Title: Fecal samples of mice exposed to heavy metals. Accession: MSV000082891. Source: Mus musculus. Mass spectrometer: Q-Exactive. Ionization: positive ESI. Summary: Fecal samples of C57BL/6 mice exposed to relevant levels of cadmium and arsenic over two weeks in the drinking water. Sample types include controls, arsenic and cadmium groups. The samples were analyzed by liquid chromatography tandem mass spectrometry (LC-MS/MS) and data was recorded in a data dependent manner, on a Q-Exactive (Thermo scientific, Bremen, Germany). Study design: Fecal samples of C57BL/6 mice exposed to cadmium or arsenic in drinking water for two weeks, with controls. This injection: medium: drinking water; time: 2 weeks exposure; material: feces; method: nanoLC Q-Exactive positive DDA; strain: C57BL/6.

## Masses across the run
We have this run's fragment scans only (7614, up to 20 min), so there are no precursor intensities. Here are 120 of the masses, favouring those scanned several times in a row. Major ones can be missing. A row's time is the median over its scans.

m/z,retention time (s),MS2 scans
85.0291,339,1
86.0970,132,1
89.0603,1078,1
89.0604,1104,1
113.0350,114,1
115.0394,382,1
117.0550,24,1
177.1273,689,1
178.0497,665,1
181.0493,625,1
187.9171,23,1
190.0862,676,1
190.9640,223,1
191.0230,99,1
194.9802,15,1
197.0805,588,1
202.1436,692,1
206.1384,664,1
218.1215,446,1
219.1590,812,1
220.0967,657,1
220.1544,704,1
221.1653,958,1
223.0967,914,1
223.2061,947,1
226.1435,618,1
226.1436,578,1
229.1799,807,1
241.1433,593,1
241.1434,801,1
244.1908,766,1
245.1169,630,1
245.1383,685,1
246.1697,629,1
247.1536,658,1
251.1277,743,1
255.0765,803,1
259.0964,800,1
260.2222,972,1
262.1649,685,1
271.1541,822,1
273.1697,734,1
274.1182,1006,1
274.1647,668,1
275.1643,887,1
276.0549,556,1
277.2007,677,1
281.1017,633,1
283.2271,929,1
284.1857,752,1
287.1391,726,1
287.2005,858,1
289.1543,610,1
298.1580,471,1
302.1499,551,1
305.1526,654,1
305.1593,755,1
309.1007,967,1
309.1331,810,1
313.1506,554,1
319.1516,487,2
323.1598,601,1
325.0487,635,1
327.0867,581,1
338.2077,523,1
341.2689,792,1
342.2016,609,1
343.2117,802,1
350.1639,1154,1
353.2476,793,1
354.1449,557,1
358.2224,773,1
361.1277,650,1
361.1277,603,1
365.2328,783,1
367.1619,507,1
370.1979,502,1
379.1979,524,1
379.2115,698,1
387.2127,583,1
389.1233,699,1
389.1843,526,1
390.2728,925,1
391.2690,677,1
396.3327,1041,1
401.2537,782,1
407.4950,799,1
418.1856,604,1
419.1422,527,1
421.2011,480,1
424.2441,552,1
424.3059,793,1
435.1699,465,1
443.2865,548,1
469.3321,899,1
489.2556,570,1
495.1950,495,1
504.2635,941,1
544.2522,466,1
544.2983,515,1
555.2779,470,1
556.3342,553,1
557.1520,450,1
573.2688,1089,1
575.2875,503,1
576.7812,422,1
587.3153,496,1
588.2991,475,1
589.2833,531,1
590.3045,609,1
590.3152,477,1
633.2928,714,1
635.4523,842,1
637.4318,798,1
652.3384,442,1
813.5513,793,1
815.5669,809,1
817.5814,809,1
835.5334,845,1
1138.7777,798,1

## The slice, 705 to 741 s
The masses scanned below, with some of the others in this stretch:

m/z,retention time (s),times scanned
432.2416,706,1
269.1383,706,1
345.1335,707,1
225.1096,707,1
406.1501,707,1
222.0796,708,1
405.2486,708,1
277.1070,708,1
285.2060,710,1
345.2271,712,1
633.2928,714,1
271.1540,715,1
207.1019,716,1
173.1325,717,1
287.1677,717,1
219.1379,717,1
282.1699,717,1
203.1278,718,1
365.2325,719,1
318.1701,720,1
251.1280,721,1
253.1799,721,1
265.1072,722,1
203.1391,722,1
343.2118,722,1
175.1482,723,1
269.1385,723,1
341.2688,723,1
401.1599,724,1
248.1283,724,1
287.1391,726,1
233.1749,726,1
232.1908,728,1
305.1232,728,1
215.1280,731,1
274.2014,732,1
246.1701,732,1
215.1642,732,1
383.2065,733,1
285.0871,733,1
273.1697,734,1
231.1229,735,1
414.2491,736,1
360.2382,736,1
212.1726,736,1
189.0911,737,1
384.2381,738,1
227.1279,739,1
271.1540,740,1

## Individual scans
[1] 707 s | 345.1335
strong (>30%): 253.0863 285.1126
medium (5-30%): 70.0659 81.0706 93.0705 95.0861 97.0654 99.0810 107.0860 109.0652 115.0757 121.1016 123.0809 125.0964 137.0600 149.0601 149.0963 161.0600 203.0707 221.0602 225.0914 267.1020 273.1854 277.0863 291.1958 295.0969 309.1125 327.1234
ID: Ion C19H21O6+, likely [M+H]+ of C19H20O6; structure open.
Assigned peaks: 81.0706 = C6H9+; 93.0705 = C7H9+; 95.0861 = C7H11+; 97.0654 = C6H9O+; 99.0810 = C6H11O+; 107.0860 = C8H11+; 109.0652 = C7H9O+; 115.0757 = C6H11O2+; 121.1016 = C9H13+; 123.0809 = C8H11O+; 125.0964 = C8H13O+; 137.0600 = C8H9O2+; 149.0601 = C9H9O2+; 149.0963 = C10H13O+; 161.0600 = C10H9O2+; 203.0707 = C12H11O3+; 225.0914 = C15H13O2+; 253.0863 = C16H13O3+ (loss of C3H8O3); 267.1020 = C17H15O3+ (loss of C2H6O3); 277.0863 = C18H13O3+; 285.1126 = C17H17O4+ (loss of C2H4O2); 295.0969 = C18H15O4+; 309.1125 = C19H17O4+ (loss of 2 H2O); 327.1234 = C19H19O5+ (loss of H2O)

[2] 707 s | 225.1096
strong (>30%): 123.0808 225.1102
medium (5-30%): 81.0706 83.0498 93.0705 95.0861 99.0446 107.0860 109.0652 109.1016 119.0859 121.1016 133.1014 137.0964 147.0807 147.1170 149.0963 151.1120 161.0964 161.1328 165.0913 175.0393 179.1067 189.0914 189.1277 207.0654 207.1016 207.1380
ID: Ion C10H18NaO4+, likely [M+Na]+ of C10H18O4; structure open. Another ion of the same compound would help confirm this.
Assigned peaks: 81.0706 = C6H9+; 83.0498 = C5H7O+; 93.0705 = C7H9+; 95.0861 = C7H11+; 99.0446 = C5H7O2+; 107.0860 = C8H11+; 109.0652 = C7H9O+; 109.1016 = C8H13+; 119.0859 = C9H11+; 121.1016 = C9H13+; 123.0808 = C8H11O+; 133.1014 = C10H13+; 137.0964 = C9H13O+; 147.0807 = C10H11O+; 149.0963 = C10H13O+; 151.1120 = C10H15O+; 165.0913 = C10H13O2+; 225.1102 = precursor

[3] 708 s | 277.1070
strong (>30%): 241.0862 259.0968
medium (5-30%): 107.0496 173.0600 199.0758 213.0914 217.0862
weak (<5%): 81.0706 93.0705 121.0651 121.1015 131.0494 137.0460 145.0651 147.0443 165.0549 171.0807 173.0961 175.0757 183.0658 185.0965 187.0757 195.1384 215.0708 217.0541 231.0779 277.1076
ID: Ion C15H17O5+, likely [M+H]+ of C15H16O5; structure open.
Assigned peaks: 107.0496 = C7H7O+; 145.0651 = C10H9O+; 171.0807 = C12H11O+; 173.0600 = C11H9O2+; 183.0658 = C9H11O4+ (loss of C6H6O); 199.0758 = C13H11O2+ (loss of C2H6O3); 213.0914 = C14H13O2+ (loss of CH2O2 + H2O); 217.0862 = C13H13O3+ (loss of C2H4O2); 241.0862 = C15H13O3+ (loss of 2 H2O); 259.0968 = C15H15O4+ (loss of H2O); 277.1076 = precursor

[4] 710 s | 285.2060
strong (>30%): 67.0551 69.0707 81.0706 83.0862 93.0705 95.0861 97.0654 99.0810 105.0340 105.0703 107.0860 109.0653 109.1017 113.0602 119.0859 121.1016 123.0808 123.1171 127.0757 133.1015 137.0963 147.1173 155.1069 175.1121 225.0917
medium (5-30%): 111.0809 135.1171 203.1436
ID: Ion C16H29O4+, likely [M+H]+ of C16H28O4; structure open.
Assigned peaks: 67.0551 = C5H7+; 69.0707 = C5H9+; 81.0706 = C6H9+; 83.0862 = C6H11+; 93.0705 = C7H9+; 95.0861 = C7H11+; 97.0654 = C6H9O+; 99.0810 = C6H11O+; 105.0340 = C7H5O+; 105.0703 = C8H9+; 107.0860 = C8H11+; 109.0653 = C7H9O+; 109.1017 = C8H13+; 111.0809 = C7H11O+; 113.0602 = C6H9O2+; 119.0859 = C9H11+; 121.1016 = C9H13+; 123.0808 = C8H11O+; 123.1171 = C9H15+; 127.0757 = C7H11O2+; 133.1015 = C10H13+; 135.1171 = C10H15+; 137.0963 = C9H13O+; 147.1173 = C11H15+; 155.1069 = C9H15O2+; 203.1436 = C14H19O+

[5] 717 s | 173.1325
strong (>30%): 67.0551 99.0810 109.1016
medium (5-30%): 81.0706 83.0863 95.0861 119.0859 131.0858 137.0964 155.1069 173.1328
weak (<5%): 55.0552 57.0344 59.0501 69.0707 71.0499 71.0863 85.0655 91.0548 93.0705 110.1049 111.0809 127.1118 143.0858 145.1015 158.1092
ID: Ion formula C13H17+; adduct and structure open.
Assigned peaks: 67.0551 = C5H7+; 81.0706 = C6H9+ (loss of C7H8); 83.0863 = C6H11+ (loss of C7H6); 95.0861 = C7H11+ (loss of C6H6); 109.1016 = C8H13+ (loss of C5H4); 119.0859 = C9H11+ (loss of C4H6); 131.0858 = C10H11+ (loss of C3H6); 173.1328 = precursor

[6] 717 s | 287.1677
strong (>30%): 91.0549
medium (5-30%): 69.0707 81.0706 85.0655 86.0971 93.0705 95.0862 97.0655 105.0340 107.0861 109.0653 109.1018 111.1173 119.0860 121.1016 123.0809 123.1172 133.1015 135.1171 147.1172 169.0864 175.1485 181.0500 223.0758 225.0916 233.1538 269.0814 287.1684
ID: Candidate ion formulas, none certain: C15H27O3S+ 0.75. Under C15H27O3S+: fragments: 233.1538 C15H21O2+, 175.1485 C13H19+, 169.0864 C9H13O3+, 147.1172 C11H15+, 135.1171 C10H15+, 133.1015 C10H13+, 123.1172 C9H15+, 123.0809 C8H11O+, 121.1016 C9H13+, 119.0860 C9H11+, 111.1173 C8H15+, 109.1018 C8H13+, 109.0653 C7H9O+, 107.0861 C8H11+, 105.0340 C7H5O+, 97.0655 C6H9O+, 95.0862 C7H11+, 93.0705 C7H9+, 91.0549 C7H7+, 85.0655 C5H9O+, 81.0706 C6H9+, 69.0707 C5H9+.

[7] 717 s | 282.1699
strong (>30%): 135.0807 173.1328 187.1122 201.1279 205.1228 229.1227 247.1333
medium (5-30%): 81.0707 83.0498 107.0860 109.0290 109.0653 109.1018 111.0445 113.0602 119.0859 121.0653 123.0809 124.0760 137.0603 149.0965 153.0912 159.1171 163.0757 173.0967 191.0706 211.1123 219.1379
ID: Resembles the [M+NH4]+ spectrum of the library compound (C=CC(C)(O)CCC=C(C)C1CC=C(C)C(=O)O1, m/z 268.1907); the precursor differs by +O -H2. Formula C15H20O4, [M+NH4]+. The scaffold is a hypothesis.
Assigned peaks: 81.0707 = C6H9+; 107.0860 = C8H11+; 109.0290 = C6H5O2+; 109.0653 = C7H9O+; 109.1018 = C8H13+; 113.0602 = C6H9O2+; 119.0859 = C9H11+; 121.0653 = C8H9O+; 123.0809 = C8H11O+; 135.0807 = C9H11O+; 137.0603 = C8H9O2+; 149.0965 = C10H13O+; 159.1171 = C12H15+; 173.0967 = C12H13O+; 173.1328 = C13H17+; 187.1122 = C13H15O+; 201.1279 = C14H17O+; 211.1123 = C15H15O+; 219.1379 = C14H19O2+ (loss of CH5NO2); 229.1227 = C15H17O2+ (loss of 2 H2O + NH3); 247.1333 = C15H19O3+ (loss of H2O + NH3)

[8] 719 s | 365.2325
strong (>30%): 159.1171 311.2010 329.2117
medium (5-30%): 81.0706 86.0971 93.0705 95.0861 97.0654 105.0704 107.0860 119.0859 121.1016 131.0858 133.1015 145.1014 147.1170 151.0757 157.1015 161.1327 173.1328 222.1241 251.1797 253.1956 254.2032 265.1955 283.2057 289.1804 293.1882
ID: Ion C21H33O5+, likely [M+H]+ of C21H32O5; structure open. Likely class: Steroids and steroid derivatives.
Assigned peaks: 81.0706 = C6H9+; 93.0705 = C7H9+; 95.0861 = C7H11+; 97.0654 = C6H9O+; 105.0704 = C8H9+; 107.0860 = C8H11+; 119.0859 = C9H11+; 121.1016 = C9H13+; 131.0858 = C10H11+; 133.1015 = C10H13+; 145.1014 = C11H13+; 147.1170 = C11H15+; 151.0757 = C9H11O2+; 157.1015 = C12H13+; 159.1171 = C12H15+; 161.1327 = C12H17+; 173.1328 = C13H17+; 251.1797 = C19H23+; 253.1956 = C19H25+; 254.2032 = C19H26+•; 265.1955 = C20H25+; 283.2057 = C20H27O+; 289.1804 = C18H25O3+ (loss of C3H8O2); 311.2010 = C21H27O2+ (loss of 3 H2O); 329.2117 = C21H29O3+ (loss of 2 H2O)
Chance of each structure for C21H32O5 [M+H]+: 3a,11b,21-Trihydroxy-20-oxo-5b-pregnan-18-al, CC12CCC(O)CC1CCC1C2C(O)CC2(C=O)C(C(=O)CO)CCC12: 0.11; Tetrahydrocortisone, CC12CCC(O)CC1CCC1C2C(=O)CC2(C)C1CCC2(O)C(=O)CO: 0.04; something else: 0.85

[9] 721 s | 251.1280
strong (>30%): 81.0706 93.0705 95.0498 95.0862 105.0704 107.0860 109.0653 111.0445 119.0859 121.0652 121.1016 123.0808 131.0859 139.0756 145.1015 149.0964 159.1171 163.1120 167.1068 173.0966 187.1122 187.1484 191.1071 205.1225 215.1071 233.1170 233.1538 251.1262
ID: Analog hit: Dihydroartemisinin | CC1CCC2C(C)C(O)OC3OC4(C)CCC1C32OO4 | [M+H-H2O]+ | delta -16.0313 | -CH4. Ion formula C14H19O4+. Treat the relationship as a lead only.
Assigned peaks: 81.0706 = C6H9+; 93.0705 = C7H9+; 95.0498 = C6H7O+; 95.0862 = C7H11+; 105.0704 = C8H9+; 107.0860 = C8H11+; 109.0653 = C7H9O+; 119.0859 = C9H11+; 121.0652 = C8H9O+; 121.1016 = C9H13+; 123.0808 = C8H11O+; 131.0859 = C10H11+; 145.1015 = C11H13+; 149.0964 = C10H13O+; 163.1120 = C11H15O+ (loss of C3H4O3); 173.0966 = C12H13O+ (loss of C2H6O3); 187.1122 = C13H15O+ (loss of CH2O2 + H2O); 191.1071 = C12H15O2+ (loss of C2H4O2); 205.1225 = C13H17O2+ (loss of CH2O2); 215.1071 = C14H15O2+ (loss of 2 H2O); 233.1170 = C14H17O3+ (loss of H2O); 251.1262 = precursor

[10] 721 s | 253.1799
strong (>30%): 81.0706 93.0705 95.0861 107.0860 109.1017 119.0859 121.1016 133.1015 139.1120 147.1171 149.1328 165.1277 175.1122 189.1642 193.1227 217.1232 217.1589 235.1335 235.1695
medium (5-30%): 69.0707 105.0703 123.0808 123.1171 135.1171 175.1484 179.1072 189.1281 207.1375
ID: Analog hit: b-Caryophyllene oxide | C=C1CCC2OC2(C)CCC2C1CC2(C)C | [M+H]+ | delta +31.9898 | +O2. That gives C15H24O3 ([M+H]+). The scaffold is a hypothesis.
Assigned peaks: 69.0707 = C5H9+; 81.0706 = C6H9+; 93.0705 = C7H9+; 95.0861 = C7H11+; 105.0703 = C8H9+; 107.0860 = C8H11+; 109.1017 = C8H13+; 119.0859 = C9H11+; 121.1016 = C9H13+; 123.0808 = C8H11O+; 123.1171 = C9H15+; 133.1015 = C10H13+; 135.1171 = C10H15+; 139.1120 = C9H15O+; 147.1171 = C11H15+; 149.1328 = C11H17+; 165.1277 = C11H17O+ (loss of C4H8O2); 175.1122 = C12H15O+; 175.1484 = C13H19+ (loss of C2H6O3); 179.1072 = C11H15O2+ (loss of C4H10O); 193.1227 = C12H17O2+ (loss of C3H8O); 235.1695 = C15H23O2+ (loss of H2O)

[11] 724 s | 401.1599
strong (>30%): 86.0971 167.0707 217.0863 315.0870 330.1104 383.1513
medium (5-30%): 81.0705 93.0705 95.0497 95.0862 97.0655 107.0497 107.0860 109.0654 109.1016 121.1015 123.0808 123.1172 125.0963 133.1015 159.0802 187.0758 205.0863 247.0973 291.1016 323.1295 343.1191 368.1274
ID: Mass differences fit H2O to 383.1513. Low-mass fragments fit 133.1015 C10H13+, 123.1172 C9H15+, 121.1015 C9H13+, 109.1016 C8H13+, 109.0654 C7H9O+, 107.0860 C8H11+, 107.0497 C7H7O+, 97.0655 C6H9O+, 95.0862 C7H11+, 95.0497 C6H7O+, 93.0705 C7H9+, 86.0971 C5H12N+, 81.0705 C6H9+. Commonly read as 86.0971 (leucine or isoleucine immonium), though other structures fit.

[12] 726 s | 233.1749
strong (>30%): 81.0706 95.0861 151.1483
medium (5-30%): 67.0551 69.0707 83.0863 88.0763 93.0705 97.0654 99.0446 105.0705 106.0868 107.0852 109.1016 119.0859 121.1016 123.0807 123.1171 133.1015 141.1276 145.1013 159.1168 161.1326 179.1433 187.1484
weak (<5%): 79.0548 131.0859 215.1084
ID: Ion C12H25O4+, likely [M+H]+ of C12H24O4; structure open.
Assigned peaks: 67.0551 = C5H7+; 69.0707 = C5H9+; 79.0548 = C6H7+; 81.0706 = C6H9+; 83.0863 = C6H11+; 93.0705 = C7H9+; 95.0861 = C7H11+; 97.0654 = C6H9O+; 99.0446 = C5H7O2+; 105.0705 = C8H9+; 107.0852 = C8H11+; 109.1016 = C8H13+; 119.0859 = C9H11+; 121.1016 = C9H13+; 123.0807 = C8H11O+; 123.1171 = C9H15+; 131.0859 = C10H11+; 133.1015 = C10H13+; 141.1276 = C9H17O+ (loss of C3H8O3); 145.1013 = C11H13+; 151.1483 = C11H19+; 161.1326 = C12H17+; 179.1433 = C12H19O+ (loss of 3 H2O)

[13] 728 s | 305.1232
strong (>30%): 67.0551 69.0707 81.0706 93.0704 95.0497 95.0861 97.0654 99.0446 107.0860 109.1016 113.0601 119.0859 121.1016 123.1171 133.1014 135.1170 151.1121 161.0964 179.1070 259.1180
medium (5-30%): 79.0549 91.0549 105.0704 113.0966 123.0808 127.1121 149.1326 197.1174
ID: Ion C13H21O8+, likely [M+H]+ of C13H20O8; structure open.
Assigned peaks: 67.0551 = C5H7+; 69.0707 = C5H9+; 79.0549 = C6H7+; 81.0706 = C6H9+; 91.0549 = C7H7+; 93.0704 = C7H9+; 95.0497 = C6H7O+; 95.0861 = C7H11+; 97.0654 = C6H9O+; 99.0446 = C5H7O2+; 105.0704 = C8H9+; 107.0860 = C8H11+; 109.1016 = C8H13+; 113.0601 = C6H9O2+; 113.0966 = C7H13O+; 119.0859 = C9H11+; 121.1016 = C9H13+; 123.0808 = C8H11O+; 123.1171 = C9H15+; 127.1121 = C8H15O+; 133.1014 = C10H13+; 135.1170 = C10H15+; 149.1326 = C11H17+; 151.1121 = C10H15O+; 161.0964 = C11H13O+; 179.1070 = C11H15O2+; 197.1174 = C11H17O3+; 259.1180 = C12H19O6+ (loss of CH2O2)
Chance of each structure for C13H20O8 [M+H]+: nonane-1,1,9,9-tetracarboxylic acid, O=C(O)C(CCCCCCCC(C(=O)O)C(=O)O)C(=O)O: 0.16; nonane-1,1,1,9-tetracarboxylic acid, O=C(O)CCCCCCCCC(C(=O)O)(C(=O)O)C(=O)O: 0.15; something else: 0.69

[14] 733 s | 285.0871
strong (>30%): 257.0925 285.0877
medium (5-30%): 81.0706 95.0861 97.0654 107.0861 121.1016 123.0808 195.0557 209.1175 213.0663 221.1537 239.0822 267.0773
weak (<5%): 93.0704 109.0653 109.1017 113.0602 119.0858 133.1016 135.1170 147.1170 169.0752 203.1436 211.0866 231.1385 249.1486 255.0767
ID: Ion C15H13N2O4+, likely [M+H]+ of C15H12N2O4; structure open.
Assigned peaks: 93.0704 = C7H9+; 109.0653 = C7H9O+; 195.0557 = C12H7N2O+ (loss of C3H6O3); 211.0866 = C13H11N2O+ (loss of C2H2O3); 213.0663 = C12H9N2O2+ (loss of C3H4O2); 239.0822 = C14H11N2O2+ (loss of CH2O2); 255.0767 = C14H11N2O3+ (loss of CH2O); 257.0925 = C14H13N2O3+ (loss of CO); 267.0773 = C15H11N2O3+ (loss of H2O); 285.0877 = precursor

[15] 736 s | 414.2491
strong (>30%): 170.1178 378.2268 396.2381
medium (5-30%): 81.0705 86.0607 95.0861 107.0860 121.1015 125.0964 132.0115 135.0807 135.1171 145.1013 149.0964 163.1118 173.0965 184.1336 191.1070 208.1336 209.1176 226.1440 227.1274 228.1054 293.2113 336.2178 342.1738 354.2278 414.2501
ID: Ion C21H36NO7+, likely [M+H]+ of C21H35NO7; structure open.
Assigned peaks: 81.0705 = C6H9+; 86.0607 = C4H8NO+; 95.0861 = C7H11+; 107.0860 = C8H11+; 121.1015 = C9H13+; 125.0964 = C8H13O+; 135.0807 = C9H11O+; 135.1171 = C10H15+; 145.1013 = C11H13+; 149.0964 = C10H13O+; 163.1118 = C11H15O+; 170.1178 = C9H16NO2+; 173.0965 = C12H13O+; 184.1336 = C10H18NO2+; 191.1070 = C12H15O2+; 208.1336 = C12H18NO2+; 209.1176 = C12H17O3+; 226.1440 = C12H20NO3+; 227.1274 = C12H19O4+; 293.2113 = C18H29O3+; 336.2178 = C19H30NO4+ (loss of C2H6O3); 354.2278 = C19H32NO5+ (loss of C2H4O2); 396.2381 = C21H34NO6+ (loss of H2O); 414.2501 = precursor

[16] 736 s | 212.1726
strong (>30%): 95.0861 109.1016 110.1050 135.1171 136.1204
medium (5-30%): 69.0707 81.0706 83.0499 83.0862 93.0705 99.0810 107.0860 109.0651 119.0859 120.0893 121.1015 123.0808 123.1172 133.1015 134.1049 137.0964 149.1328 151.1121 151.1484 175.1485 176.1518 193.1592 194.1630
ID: Ion C13H23O2+, likely [M+H]+ of C13H22O2; structure open. The selected precursor is its M+1 isotope peak.

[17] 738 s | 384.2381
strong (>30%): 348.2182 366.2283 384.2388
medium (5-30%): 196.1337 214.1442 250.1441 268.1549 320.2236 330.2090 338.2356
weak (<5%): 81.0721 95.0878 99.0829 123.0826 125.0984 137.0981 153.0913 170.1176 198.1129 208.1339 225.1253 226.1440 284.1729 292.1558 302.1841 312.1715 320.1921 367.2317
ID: Ion C20H34NO6+, likely [M+H]+ of C20H33NO6; structure open.
Assigned peaks: 196.1337 = C11H18NO2+; 208.1339 = C12H18NO2+; 214.1442 = C11H20NO3+; 226.1440 = C12H20NO3+; 250.1441 = C14H20NO3+; 268.1549 = C14H22NO4+; 320.2236 = C19H30NO3+ (loss of CH2O2 + H2O); 330.2090 = C20H28NO3+ (loss of 3 H2O); 338.2356 = C19H32NO4+ (loss of CH2O2); 348.2182 = C20H30NO4+ (loss of 2 H2O); 366.2283 = C20H32NO5+ (loss of H2O); 384.2388 = precursor

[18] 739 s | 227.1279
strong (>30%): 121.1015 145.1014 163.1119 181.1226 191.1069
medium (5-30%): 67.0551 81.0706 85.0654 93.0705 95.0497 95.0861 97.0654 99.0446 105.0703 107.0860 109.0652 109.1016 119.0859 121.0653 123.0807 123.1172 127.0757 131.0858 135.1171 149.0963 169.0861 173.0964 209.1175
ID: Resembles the [M+H]+ spectrum of 3-[4-methyl-1-(2-methylpropanoyl)-3-oxocyclohexyl]butanoic acid (CC(C)C(=O)C1(C(C)CC(=O)O)CCC(C)C(=O)C1, m/z 269.1747); the precursor differs by -C3H6. Ion C12H19O4+, neutral C12H18O4. The link is tentative.
Assigned peaks: 67.0551 = C5H7+; 81.0706 = C6H9+; 93.0705 = C7H9+; 95.0861 = C7H11+; 97.0654 = C6H9O+; 105.0703 = C8H9+; 107.0860 = C8H11+; 109.0652 = C7H9O+; 109.1016 = C8H13+; 119.0859 = C9H11+; 121.0653 = C8H9O+; 121.1015 = C9H13+; 123.0807 = C8H11O+; 123.1172 = C9H15+; 131.0858 = C10H11+; 135.1171 = C10H15+ (loss of C2H4O4); 145.1014 = C11H13+; 149.0963 = C10H13O+ (loss of C2H6O3); 163.1119 = C11H15O+ (loss of CH2O2 + H2O); 173.0964 = C12H13O+ (loss of 3 H2O); 181.1226 = C11H17O2+ (loss of CH2O2); 191.1069 = C12H15O2+ (loss of 2 H2O); 209.1175 = C12H17O3+ (loss of H2O)

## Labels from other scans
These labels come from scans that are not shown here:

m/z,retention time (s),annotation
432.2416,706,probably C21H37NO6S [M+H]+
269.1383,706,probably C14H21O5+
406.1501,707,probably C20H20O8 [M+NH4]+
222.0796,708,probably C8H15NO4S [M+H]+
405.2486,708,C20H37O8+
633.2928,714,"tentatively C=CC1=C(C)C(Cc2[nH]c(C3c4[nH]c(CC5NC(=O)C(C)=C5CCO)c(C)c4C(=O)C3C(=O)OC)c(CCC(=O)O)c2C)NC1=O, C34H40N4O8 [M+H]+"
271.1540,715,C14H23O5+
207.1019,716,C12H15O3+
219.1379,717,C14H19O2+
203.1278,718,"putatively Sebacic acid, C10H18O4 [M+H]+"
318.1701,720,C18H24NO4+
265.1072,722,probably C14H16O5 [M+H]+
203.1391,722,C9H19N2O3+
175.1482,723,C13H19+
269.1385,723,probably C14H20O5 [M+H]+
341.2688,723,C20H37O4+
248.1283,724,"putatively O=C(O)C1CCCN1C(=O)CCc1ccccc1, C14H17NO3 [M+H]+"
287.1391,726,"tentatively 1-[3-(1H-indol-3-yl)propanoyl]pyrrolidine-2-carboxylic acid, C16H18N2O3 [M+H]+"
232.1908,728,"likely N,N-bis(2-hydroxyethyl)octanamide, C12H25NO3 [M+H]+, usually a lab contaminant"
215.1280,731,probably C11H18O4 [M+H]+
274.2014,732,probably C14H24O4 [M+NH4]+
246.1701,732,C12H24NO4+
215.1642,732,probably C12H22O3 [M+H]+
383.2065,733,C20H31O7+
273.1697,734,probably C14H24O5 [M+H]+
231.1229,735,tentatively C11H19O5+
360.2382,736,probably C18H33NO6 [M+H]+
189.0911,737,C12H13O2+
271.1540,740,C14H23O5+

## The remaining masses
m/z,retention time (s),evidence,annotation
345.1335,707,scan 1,probably C19H20O6 [M+H]+
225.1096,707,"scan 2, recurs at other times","probably C10H18O4 [M+Na]+ (perhaps background, or a peak's tail)"
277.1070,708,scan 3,probably C15H16O5 [M+H]+
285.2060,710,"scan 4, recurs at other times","probably C16H28O4 [M+H]+ (perhaps background, or a peak's tail)"
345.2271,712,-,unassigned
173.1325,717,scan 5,C13H17+
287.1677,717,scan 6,unassigned
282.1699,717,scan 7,probably C15H20O4 [M+NH4]+
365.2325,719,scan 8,probably C21H32O5 [M+H]+
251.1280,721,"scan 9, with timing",probably [M+H-H2O]+ of the molecule that gives 269.1385 (C14H20O5)
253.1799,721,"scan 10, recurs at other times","probably C15H24O3 [M+H]+ (perhaps background, or a peak's tail)"
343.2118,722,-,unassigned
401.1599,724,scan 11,unassigned
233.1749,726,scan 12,probably C12H24O4 [M+H]+
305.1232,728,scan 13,probably C13H20O8 [M+H]+
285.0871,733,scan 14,probably C15H12N2O4 [M+H]+
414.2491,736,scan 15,probably C21H35NO7 [M+H]+
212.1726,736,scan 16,perhaps an isotope peak of C13H23O2+
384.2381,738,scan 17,probably C20H33NO6 [M+H]+
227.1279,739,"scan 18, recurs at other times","probably C12H18O4 [M+H]+ (perhaps background, or a peak's tail)"

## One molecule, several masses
- At 723 s, 2 masses probably come from one molecule, C14H20O5: 269.1385 [M+H]+ and 251.1280 [M+H-H2O]+.